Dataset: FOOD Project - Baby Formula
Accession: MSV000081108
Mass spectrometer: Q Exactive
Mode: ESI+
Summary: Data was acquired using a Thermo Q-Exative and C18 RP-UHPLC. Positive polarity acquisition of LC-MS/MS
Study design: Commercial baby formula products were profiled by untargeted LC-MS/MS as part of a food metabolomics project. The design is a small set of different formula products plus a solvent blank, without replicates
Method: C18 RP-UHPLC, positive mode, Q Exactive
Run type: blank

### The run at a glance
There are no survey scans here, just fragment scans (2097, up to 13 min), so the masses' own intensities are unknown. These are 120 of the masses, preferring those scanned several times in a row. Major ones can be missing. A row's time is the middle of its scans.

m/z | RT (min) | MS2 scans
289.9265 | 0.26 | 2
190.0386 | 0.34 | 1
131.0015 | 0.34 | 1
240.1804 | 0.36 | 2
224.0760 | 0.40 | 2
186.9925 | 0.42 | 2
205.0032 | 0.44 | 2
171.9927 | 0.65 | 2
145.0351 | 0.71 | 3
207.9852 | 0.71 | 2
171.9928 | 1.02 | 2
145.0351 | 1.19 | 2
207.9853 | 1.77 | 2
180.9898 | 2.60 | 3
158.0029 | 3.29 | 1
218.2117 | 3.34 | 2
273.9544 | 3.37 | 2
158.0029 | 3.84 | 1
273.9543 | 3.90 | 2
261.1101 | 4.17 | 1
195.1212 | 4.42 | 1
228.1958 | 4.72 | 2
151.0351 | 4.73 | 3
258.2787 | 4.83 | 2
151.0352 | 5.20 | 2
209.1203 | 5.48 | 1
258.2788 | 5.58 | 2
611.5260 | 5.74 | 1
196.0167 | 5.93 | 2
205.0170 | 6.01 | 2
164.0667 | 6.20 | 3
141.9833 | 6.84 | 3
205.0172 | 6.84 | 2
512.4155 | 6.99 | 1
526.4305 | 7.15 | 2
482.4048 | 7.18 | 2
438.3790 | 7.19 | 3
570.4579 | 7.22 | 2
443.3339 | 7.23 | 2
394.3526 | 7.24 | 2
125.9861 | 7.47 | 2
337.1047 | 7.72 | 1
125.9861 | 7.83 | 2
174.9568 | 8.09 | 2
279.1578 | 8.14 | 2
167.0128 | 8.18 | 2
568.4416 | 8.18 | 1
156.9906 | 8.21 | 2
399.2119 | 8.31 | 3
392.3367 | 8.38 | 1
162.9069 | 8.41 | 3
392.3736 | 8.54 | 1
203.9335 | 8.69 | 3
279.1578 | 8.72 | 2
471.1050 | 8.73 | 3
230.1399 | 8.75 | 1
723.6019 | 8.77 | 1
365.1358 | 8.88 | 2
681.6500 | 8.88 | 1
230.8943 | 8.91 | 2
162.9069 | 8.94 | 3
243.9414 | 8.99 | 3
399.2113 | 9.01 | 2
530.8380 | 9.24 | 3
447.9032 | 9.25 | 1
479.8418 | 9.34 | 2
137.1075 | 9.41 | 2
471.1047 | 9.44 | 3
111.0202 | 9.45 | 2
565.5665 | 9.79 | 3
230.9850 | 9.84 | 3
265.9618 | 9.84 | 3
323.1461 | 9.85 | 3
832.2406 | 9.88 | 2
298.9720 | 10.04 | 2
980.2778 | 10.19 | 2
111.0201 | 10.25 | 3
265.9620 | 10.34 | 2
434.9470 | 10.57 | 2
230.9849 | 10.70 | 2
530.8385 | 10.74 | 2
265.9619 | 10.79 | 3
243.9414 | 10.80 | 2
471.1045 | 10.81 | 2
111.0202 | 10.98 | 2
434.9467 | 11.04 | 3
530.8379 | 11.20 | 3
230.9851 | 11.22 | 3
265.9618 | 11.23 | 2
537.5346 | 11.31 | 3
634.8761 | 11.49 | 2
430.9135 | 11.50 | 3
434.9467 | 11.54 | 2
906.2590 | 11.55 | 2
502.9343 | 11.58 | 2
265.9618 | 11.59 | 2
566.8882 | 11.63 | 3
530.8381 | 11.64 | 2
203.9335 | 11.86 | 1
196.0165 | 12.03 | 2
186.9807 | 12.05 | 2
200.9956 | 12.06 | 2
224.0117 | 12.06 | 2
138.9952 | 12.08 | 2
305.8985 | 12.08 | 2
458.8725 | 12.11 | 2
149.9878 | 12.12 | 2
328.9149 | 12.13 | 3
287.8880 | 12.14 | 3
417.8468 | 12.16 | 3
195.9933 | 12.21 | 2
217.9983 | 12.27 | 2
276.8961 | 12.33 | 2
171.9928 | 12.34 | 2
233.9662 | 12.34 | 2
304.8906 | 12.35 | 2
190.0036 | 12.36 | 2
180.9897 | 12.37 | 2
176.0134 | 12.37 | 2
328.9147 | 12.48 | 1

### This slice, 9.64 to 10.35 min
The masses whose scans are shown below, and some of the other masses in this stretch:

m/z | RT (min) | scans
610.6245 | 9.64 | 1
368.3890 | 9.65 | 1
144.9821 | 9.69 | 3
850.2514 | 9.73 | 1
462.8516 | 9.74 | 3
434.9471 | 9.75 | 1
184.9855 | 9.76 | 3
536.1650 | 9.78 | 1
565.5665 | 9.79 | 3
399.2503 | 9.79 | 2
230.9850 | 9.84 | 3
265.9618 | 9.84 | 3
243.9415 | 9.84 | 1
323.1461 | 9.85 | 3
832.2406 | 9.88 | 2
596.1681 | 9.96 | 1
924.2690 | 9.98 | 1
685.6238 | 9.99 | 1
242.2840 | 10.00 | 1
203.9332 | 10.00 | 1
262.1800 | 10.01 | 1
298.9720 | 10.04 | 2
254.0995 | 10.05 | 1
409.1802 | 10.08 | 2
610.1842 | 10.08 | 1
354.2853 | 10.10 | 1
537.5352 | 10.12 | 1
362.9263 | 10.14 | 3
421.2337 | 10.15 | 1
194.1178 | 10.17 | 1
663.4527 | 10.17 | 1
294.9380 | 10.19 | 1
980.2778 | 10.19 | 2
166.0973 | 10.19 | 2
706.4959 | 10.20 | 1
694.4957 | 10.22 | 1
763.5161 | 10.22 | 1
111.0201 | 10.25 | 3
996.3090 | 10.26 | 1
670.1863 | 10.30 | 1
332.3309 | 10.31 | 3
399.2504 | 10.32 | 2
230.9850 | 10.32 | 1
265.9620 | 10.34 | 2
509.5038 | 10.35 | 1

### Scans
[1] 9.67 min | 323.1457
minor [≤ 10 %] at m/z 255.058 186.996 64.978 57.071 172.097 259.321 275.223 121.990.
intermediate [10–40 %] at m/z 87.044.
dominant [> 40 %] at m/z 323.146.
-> Not annotated.

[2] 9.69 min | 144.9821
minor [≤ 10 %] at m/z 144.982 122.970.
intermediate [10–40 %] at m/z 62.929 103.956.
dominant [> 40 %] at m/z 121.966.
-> Reads as inorganic or metal-containing ion. (p = 0.80)

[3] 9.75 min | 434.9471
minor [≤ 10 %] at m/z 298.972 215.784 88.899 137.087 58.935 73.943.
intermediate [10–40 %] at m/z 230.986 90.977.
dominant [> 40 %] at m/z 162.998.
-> Reads as inorganic or metal-containing ion. (p = 0.80)

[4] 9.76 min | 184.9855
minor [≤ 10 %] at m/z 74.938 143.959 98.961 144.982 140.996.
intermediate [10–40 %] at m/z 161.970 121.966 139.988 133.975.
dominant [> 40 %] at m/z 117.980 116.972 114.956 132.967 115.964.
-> Reads as inorganic or metal-containing ion. (p = 0.80)

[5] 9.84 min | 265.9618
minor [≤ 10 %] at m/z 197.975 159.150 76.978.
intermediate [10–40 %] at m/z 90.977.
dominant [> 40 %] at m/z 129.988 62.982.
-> Reads as inorganic or metal-containing ion. (p = 0.80)

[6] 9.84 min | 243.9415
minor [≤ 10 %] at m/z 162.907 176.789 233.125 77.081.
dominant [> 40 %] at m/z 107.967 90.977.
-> Reads as inorganic or metal-containing ion. (p = 0.80)

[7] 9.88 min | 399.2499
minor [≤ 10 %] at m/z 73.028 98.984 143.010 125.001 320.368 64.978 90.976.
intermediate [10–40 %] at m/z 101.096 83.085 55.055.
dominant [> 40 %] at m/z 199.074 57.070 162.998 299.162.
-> [M+H]+ of C18H39O7P, probably Tri(butoxyethyl)phosphate, CCCCOCCOP(=O)(OCCOCCCC)OCCOCCCC. (p = 0.78). Likely class: Organic phosphoric acids and derivatives.
Ranked candidates for C18H39O7P [M+H]+:
  Tri(butoxyethyl)phosphate, CCCCOCCOP(=O)(OCCOCCCC)OCCOCCCC (0.78)
  something else (0.22)
Fragment ions:
  299.162: C12H28O6P+ (*OP(=O)(OCCOCCCC)OCCOCCCC)
  143.010: C2H8O5P+
  125.001: C2H6O4P+
  101.096: C6H13O+ (*CCOCCCC)
  98.984: H4O4P+
  83.085: C6H11+
  73.028: C3H5O2+
  57.070: C4H9+ (*CCCC)
  55.055: C4H7+

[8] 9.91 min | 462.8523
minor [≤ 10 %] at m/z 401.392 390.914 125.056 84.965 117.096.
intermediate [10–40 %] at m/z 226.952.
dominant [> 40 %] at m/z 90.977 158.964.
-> Likely salt cluster ion: C4H8O10Cl2Na6K+. (p = 0.87)

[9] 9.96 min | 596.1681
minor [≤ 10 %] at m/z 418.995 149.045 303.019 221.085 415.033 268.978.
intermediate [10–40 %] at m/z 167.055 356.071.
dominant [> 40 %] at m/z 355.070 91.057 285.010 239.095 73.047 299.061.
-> Reads as siloxane background ion. (p = 0.95)

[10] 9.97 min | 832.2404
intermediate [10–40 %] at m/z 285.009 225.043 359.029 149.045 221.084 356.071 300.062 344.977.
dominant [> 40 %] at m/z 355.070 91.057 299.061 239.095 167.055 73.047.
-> Reads as siloxane background ion. (p = 0.95)

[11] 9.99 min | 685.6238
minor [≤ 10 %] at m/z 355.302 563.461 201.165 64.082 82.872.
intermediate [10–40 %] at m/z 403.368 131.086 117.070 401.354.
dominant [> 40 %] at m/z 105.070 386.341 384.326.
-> C44H81N2O3+; most likely C44H80N2O3 as [M+H]+. No structure assigned. (p = 0.83). Likely class: Fatty Acyls.
Fragment ions:
  403.368: C26H47N2O+
  401.354: C26H45N2O+
  386.341: C26H44NO+
  384.326: C26H42NO+
  355.302: C25H39O+
  201.165: C15H21+
  131.086: C10H11+
  117.070: C9H9+
  105.070: C8H9+

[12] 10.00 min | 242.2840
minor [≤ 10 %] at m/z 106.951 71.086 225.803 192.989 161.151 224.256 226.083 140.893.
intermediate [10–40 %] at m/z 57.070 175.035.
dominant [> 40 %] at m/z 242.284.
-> Composition C16H36N+; not identified further.

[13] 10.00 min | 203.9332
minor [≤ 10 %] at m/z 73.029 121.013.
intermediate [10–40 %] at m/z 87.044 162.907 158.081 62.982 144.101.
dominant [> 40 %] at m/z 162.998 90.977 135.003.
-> No annotation.

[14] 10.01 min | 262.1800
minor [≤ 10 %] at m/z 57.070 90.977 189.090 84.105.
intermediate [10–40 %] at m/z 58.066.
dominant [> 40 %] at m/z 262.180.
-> Tentative composition C16H24NO2+. (p = 0.63).
Fragment ions:
  262.180: precursor
  189.090: C12H13O2+ (loss of C4H11N)
  58.066: C3H8N+
  57.070: C4H9+

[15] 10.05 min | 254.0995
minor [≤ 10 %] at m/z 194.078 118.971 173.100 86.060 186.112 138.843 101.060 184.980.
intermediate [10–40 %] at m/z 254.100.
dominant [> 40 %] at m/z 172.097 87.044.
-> Tentatively 2-[acetyl(2-acetyloxyethyl)amino]ethyl acetate, CC(=O)OCCN(CCOC(C)=O)C(C)=O (C10H17NO5, [M+Na]+). (p = 0.65). Likely class: Carboxylic acids and derivatives.
Ranked candidates for C10H17NO5 [M+Na]+:
  2-[acetyl(2-acetyloxyethyl)amino]ethyl acetate, CC(=O)OCCN(CCOC(C)=O)C(C)=O (0.65)
  something else (0.35)
Fragment ions:
  254.100: precursor
  194.078: C8H13NNaO3+ (loss of C2H4O2)
  172.097: C8H14NO3+ (loss of C2H3NaO2)
  87.044: C4H7O2+

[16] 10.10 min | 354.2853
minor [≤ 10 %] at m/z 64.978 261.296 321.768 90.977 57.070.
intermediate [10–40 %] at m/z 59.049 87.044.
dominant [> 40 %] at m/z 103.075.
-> C17H40NO6+; most likely C17H36O6 as [M+NH4]+. No structure assigned. (p = 0.93). Likely class: Organooxygen compounds.
Ranked candidates for C17H36O6 [M+NH4]+:
  CCCCOCCOCCOCOCCOCCOCCCC (0.42)
  something else (0.58)
Fragment ions:
  103.075: C5H11O2+
  87.044: C4H7O2+
  59.049: C3H7O+

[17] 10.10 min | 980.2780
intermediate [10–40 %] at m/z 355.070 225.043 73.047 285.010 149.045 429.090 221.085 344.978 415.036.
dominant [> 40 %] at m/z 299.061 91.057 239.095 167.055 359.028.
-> Reads as siloxane background ion. (p = 0.95)

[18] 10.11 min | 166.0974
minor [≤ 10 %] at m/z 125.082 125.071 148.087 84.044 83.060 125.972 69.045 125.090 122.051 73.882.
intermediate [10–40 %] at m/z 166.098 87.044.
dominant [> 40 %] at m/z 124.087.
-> C8H12N3O+; most likely C8H11N3O as [M+H]+. No structure assigned. (p = 0.96).
Ranked candidates for C8H11N3O [M+H]+:
  N-(2,5-dimethylpyrimidin-4-yl)acetamide, CC(=O)Nc1nc(C)ncc1C (in silico) (0.07)
  N-(4,6-dimethylpyrimidin-2-yl)acetamide, CC(=O)Nc1nc(C)cc(C)n1 (0.05)
  something else (0.88)
Fragment ions:
  166.098: precursor
  125.071: C6H9N2O+ (loss of C2H3N)
  124.087: C6H10N3+ (loss of C2H2O)

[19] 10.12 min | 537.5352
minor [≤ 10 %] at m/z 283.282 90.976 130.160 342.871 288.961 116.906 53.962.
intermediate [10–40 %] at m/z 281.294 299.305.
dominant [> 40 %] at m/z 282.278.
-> Tentatively N-[2-(hexadecanoylamino)ethyl]hexadecanamide, CCCCCCCCCCCCCCCC(=O)NCCNC(=O)CCCCCCCCCCCCCCC or a related isomer (C34H68N2O2, [M+H]+). (p = 0.50). Likely class: Fatty Acyls.
Ranked candidates for C34H68N2O2 [M+H]+:
  N-[2-(hexadecanoylamino)ethyl]hexadecanamide, CCCCCCCCCCCCCCCC(=O)NCCNC(=O)CCCCCCCCCCCCCCC (0.39)
  something else (0.61)
Fragment ions:
  299.305: C18H39N2O+
  282.278: C18H36NO+
  281.294: C18H37N2+
  130.160: C8H20N+

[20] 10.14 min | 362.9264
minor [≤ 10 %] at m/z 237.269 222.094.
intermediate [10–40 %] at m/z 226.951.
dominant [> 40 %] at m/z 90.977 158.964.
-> Reads as salt cluster ion. (p = 0.94)

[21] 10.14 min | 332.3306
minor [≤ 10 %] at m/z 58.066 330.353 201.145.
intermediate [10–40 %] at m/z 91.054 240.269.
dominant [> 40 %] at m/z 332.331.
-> Likely Benzyl-dimethyl-tetradecylammonium, CCCCCCCCCCCCCC[N+](C)(C)Cc1ccccc1 or a close isomer (C23H42N, [M]+). (p = 0.75). Likely class: Benzene and substituted derivatives.
Fragment ions:
  332.331: precursor
  240.269: C16H34N+ (loss of C7H8)
  91.054: C7H7+
  58.066: C3H8N+

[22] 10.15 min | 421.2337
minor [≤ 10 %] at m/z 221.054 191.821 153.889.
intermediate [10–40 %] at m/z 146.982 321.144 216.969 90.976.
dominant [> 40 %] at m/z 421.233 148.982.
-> Composition C18H39NaO7P+; not identified further.

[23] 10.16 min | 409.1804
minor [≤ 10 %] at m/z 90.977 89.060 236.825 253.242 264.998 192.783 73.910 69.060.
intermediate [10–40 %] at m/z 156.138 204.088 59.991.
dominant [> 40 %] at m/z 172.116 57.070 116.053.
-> No annotation.

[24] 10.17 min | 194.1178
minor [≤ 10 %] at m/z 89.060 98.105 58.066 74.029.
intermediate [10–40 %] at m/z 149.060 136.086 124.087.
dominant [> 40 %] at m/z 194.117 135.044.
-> C11H16NO2+; most likely C11H15NO2 as [M+H]+. No structure assigned. (p = 0.83).
Ranked candidates for C11H15NO2 [M+H]+:
  1,3-Benzodioxolylbutanamine, CCC(N)Cc1ccc2c(c1)OCO2 (0.11)
  CC(N)CCc1ccc2cc1OCO2 (0.05)
  CC(N)C(C)c1ccc2cc1OCO2 (0.04)
  something else (0.80)
Fragment ions:
  194.117: precursor
  149.060: C9H9O2+ (loss of C2H7N)
  135.044: C8H7O2+ (loss of C3H9N)
  58.066: C3H8N+

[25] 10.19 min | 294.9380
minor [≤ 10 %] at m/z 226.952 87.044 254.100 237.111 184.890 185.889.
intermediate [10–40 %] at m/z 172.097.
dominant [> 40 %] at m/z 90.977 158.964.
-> Reads as salt cluster ion. (p = 0.80)

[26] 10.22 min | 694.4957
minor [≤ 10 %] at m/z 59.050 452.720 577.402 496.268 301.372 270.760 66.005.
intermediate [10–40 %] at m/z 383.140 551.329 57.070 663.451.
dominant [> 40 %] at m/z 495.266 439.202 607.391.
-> Neutral losses: CH5N to 663.451.

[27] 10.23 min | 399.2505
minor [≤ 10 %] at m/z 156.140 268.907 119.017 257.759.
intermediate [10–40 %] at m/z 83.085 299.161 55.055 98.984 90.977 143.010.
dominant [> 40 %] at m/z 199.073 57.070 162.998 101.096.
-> Composition C18H40O7P+; not identified further. (p = 1.00). Likely class: Organic phosphoric acids and derivatives.
Fragment ions:
  299.161: C12H28O6P+
  199.073: C6H16O5P+
  143.010: C2H8O5P+
  101.096: C6H13O+
  98.984: H4O4P+
  83.085: C6H11+
  57.070: C4H9+
  55.055: C4H7+

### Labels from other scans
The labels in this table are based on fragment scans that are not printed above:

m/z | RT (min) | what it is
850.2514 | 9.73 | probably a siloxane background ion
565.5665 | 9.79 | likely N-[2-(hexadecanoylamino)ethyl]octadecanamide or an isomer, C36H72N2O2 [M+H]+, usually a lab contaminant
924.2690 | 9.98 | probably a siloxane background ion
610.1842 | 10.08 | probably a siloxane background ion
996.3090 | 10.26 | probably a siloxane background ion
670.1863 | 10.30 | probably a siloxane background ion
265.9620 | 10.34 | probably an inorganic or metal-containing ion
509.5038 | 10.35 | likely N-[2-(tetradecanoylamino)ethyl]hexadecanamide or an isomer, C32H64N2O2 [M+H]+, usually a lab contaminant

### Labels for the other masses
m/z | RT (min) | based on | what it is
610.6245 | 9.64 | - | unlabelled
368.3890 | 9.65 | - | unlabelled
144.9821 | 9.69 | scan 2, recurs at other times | probably an inorganic or metal-containing ion (perhaps background, or a peak's tail)
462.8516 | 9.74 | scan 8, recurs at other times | probably a salt cluster ion (perhaps background, or a peak's tail)
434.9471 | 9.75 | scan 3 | probably an inorganic or metal-containing ion
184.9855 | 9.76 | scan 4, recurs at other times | probably an inorganic or metal-containing ion (perhaps background, or a peak's tail)
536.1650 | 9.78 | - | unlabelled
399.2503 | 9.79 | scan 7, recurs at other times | likely Tri(butoxyethyl)phosphate, C18H39O7P [M+H]+, usually a lab contaminant (perhaps background, or a peak's tail)
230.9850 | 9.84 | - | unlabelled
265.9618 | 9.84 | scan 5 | probably an inorganic or metal-containing ion
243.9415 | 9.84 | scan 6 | probably an inorganic or metal-containing ion
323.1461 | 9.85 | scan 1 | unlabelled
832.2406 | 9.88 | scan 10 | probably a siloxane background ion
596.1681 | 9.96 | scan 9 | probably a siloxane background ion
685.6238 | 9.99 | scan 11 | probably C44H80N2O3 [M+H]+
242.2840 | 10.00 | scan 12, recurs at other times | probably C16H36N+ (perhaps background, or a peak's tail)
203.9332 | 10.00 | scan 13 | unlabelled
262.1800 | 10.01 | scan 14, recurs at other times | tentatively C16H24NO2+ (perhaps background, or a peak's tail)
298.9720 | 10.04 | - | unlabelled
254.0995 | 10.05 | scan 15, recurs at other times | tentatively 2-[acetyl(2-acetyloxyethyl)amino]ethyl acetate, C10H17NO5 [M+Na]+, usually a lab contaminant (perhaps background, or a peak's tail)
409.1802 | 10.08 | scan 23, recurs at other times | unlabelled (perhaps background, or a peak's tail)
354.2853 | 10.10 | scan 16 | probably C17H36O6 [M+NH4]+
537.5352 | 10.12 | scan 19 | tentatively N-[2-(hexadecanoylamino)ethyl]hexadecanamide or an isomer, C34H68N2O2 [M+H]+, usually a lab contaminant
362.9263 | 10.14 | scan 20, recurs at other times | probably a salt cluster ion (perhaps background, or a peak's tail)
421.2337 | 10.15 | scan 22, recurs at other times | probably C18H39NaO7P+ (perhaps background, or a peak's tail)
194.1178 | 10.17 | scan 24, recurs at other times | probably C11H15NO2 [M+H]+ (perhaps background, or a peak's tail)
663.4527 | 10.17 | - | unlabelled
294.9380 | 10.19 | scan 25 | probably a salt cluster ion
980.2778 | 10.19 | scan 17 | probably a siloxane background ion
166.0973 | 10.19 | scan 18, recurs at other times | probably C8H11N3O [M+H]+ (perhaps background, or a peak's tail)
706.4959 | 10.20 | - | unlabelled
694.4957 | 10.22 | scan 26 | unlabelled
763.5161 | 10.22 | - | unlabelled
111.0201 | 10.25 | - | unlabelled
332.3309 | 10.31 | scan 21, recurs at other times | likely Benzyl-dimethyl-tetradecylammonium or an isomer, C23H42N [M]+, usually a lab contaminant (perhaps background, or a peak's tail)
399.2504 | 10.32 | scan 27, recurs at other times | C18H40O7P+ (perhaps background, or a peak's tail)
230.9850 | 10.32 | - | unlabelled